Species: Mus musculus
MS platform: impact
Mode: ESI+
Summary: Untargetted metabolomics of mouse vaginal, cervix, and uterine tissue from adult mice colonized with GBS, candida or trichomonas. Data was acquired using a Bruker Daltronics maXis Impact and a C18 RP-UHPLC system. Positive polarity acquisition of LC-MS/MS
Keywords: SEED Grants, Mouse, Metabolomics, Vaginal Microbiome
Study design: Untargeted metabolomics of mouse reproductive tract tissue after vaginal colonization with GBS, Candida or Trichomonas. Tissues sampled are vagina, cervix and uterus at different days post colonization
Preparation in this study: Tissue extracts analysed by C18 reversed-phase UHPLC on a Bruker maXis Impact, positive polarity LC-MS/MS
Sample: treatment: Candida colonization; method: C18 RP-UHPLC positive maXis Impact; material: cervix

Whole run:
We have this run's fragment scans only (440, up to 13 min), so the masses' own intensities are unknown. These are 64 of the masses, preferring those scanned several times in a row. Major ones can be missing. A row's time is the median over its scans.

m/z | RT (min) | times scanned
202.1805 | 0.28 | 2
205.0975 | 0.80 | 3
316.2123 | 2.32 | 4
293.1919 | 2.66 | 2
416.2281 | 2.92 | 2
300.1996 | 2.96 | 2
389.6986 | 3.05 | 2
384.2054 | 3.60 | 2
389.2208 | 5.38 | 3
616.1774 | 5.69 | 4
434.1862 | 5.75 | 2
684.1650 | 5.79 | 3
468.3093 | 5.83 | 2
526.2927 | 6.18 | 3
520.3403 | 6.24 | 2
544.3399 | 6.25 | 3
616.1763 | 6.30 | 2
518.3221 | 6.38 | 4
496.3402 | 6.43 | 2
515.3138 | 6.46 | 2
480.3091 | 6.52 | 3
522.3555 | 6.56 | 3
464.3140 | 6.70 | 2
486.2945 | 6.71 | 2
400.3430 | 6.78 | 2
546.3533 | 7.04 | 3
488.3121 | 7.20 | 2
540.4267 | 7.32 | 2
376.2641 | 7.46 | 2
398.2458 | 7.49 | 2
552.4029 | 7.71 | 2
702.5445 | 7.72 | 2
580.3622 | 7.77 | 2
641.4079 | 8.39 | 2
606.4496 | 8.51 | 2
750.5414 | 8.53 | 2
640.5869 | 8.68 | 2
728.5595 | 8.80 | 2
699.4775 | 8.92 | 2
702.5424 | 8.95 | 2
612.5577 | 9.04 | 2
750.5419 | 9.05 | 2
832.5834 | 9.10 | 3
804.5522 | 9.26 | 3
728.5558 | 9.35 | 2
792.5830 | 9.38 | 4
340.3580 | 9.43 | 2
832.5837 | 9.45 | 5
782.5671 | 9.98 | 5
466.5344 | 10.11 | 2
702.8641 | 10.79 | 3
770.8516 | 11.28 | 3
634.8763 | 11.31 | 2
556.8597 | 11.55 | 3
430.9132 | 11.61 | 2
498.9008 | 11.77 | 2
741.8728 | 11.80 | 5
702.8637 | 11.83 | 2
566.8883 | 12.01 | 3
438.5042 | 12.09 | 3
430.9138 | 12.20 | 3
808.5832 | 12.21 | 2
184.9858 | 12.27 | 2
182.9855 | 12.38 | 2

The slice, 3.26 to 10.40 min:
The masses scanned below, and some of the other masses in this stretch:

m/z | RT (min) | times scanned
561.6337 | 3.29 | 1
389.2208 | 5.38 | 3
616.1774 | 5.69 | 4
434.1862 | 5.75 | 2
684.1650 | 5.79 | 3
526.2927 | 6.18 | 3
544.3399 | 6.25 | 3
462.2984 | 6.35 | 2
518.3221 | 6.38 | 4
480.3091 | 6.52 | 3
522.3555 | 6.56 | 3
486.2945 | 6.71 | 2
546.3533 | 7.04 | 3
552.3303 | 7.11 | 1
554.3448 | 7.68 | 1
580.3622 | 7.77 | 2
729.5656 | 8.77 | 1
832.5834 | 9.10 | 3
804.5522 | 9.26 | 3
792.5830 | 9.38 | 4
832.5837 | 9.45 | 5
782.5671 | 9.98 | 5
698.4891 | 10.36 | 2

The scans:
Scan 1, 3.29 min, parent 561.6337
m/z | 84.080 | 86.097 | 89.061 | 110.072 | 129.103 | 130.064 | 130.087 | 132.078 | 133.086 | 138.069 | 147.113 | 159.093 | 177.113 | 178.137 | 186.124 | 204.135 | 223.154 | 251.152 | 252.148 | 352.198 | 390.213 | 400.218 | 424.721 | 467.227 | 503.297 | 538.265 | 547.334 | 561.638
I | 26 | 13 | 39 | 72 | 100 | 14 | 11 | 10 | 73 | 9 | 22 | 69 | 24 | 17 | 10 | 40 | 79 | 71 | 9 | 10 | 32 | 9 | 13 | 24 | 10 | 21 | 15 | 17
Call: Small ions: 159.093 C10H11N2+, 147.113 C6H15N2O2+, 130.087 C6H12NO2+, 129.103 C6H13N2O+, 110.072 C5H8N3+, 89.061 C4H9O2+, 86.097 C5H12N+, 84.080 C5H10N+. Often a marker: 159.093 (tryptophan immonium), 110.072 (histidine immonium), 89.061 (polyethylene glycol unit); isomers are possible.

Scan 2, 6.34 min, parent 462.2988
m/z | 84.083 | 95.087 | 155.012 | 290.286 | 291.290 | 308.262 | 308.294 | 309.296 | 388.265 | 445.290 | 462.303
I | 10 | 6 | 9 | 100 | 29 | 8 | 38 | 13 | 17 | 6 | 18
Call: Likely the lipid LPE O-18:3 (C23H44NO6P, [M+H]+). A better scan would help confirm this. (p = 0.81).
Peaks:
- 95.087 = C7H11+
- 290.286 = C20H36N+
- 308.294 = C20H38NO+
- 462.303 = C23H45NO6P+ precursor

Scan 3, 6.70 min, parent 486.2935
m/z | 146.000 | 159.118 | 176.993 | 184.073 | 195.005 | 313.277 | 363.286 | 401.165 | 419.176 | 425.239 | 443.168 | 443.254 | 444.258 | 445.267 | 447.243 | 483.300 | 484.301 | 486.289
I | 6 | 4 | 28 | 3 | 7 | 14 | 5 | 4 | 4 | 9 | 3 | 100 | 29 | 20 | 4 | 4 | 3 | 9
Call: Likely the lipid LPE O-18:2 (C23H46NO6P, [M+Na]+). (p = 0.87).
Peaks:
- 146.000 = C4H5NO3P+
- 176.993 = C3H7NaO5P+
- 313.277 = C22H35N+•
- 363.286 = C21H40NaO3+
- 443.254 = C21H41NaO6P+

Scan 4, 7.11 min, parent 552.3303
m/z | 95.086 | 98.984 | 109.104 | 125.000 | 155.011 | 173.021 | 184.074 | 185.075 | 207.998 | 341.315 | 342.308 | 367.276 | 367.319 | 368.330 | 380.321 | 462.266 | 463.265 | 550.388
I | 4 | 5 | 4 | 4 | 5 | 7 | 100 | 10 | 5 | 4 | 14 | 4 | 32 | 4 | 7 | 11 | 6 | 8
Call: A weak lead: LPS 20:1, C26H50NO9P, [M+H]+. (p = 0.62).
Peaks:
- 95.086 = C7H11+
- 98.984 = H4O4P+
- 125.000 = C2H6O4P+
- 155.011 = C3H8O5P+
- 173.021 = C3H10O6P+
- 184.074 = C5H15NO4P+

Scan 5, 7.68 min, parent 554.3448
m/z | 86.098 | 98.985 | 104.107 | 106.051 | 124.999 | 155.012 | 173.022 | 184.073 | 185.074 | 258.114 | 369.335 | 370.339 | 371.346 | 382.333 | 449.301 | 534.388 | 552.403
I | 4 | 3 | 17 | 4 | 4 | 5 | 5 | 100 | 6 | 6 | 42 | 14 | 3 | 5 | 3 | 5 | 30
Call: A weak lead: LPS 20:0, C26H52NO9P, [M+H]+. (p = 0.52).
Peaks:
- 104.107 = C5H14NO+
- 124.999 = C2H6O4P+
- 155.012 = C3H8O5P+
- 173.022 = C3H10O6P+
- 184.073 = C5H15NO4P+
- 258.114 = C15H16NO3+
- 382.333 = C23H44NO3+

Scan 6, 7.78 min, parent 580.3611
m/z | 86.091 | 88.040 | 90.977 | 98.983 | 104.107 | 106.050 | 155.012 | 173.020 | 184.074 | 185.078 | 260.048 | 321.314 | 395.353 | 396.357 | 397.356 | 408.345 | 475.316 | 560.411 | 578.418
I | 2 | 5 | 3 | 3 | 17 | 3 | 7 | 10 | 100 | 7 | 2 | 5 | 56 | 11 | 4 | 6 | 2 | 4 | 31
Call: A weak lead: LPS 22:1, C28H54NO9P, [M+H]+. (p = 0.53).
Peaks:
- 88.040 = C3H6NO2+
- 104.107 = C5H14NO+
- 184.074 = C5H15NO4P+
- 321.314 = C22H41O+
- 395.353 = C25H47O3+

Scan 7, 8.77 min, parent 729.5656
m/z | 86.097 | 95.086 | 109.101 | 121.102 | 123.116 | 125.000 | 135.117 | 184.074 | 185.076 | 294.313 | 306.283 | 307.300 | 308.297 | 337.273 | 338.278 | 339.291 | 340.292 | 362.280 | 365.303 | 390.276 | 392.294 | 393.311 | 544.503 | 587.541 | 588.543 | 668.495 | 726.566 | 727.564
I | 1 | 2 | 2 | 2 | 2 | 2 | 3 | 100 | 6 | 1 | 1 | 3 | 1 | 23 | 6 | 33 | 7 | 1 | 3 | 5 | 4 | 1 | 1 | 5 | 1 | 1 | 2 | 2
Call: Ion formula probably C41H79NO7P+. (p = 0.88) Likely class: Glycerophospholipids. What was isolated is the M+1 isotope of that ion.

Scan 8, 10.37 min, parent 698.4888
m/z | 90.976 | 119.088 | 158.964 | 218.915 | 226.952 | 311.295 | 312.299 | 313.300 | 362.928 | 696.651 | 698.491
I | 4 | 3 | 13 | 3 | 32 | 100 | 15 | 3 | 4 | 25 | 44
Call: Candidate ion formulas, none certain: C35H74NO8P2+, score 0.16.

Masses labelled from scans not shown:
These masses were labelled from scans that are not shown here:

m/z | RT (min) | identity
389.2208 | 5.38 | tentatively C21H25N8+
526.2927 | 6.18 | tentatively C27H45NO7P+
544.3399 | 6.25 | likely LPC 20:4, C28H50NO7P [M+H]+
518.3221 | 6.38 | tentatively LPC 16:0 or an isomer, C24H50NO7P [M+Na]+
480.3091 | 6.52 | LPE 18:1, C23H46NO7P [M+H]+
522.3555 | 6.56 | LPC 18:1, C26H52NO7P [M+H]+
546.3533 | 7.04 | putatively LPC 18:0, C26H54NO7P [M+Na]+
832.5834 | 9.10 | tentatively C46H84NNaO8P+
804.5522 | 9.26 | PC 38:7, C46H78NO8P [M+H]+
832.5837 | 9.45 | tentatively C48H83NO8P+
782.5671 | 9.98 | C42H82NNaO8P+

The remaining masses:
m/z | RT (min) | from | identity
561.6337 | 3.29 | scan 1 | no label
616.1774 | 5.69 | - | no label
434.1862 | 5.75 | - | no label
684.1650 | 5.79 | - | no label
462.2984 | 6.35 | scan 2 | likely LPE O-18:3, C23H44NO6P [M+H]+
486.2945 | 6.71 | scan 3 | likely LPE O-18:2, C23H46NO6P [M+Na]+
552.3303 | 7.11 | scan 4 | tentatively LPS 20:1, C26H50NO9P [M+H]+
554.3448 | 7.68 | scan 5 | tentatively LPS 20:0, C26H52NO9P [M+H]+
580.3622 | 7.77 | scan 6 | tentatively LPS 22:1, C28H54NO9P [M+H]+
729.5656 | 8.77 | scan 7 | perhaps an isotope peak of C41H79NO7P+
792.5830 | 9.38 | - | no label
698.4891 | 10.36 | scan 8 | no label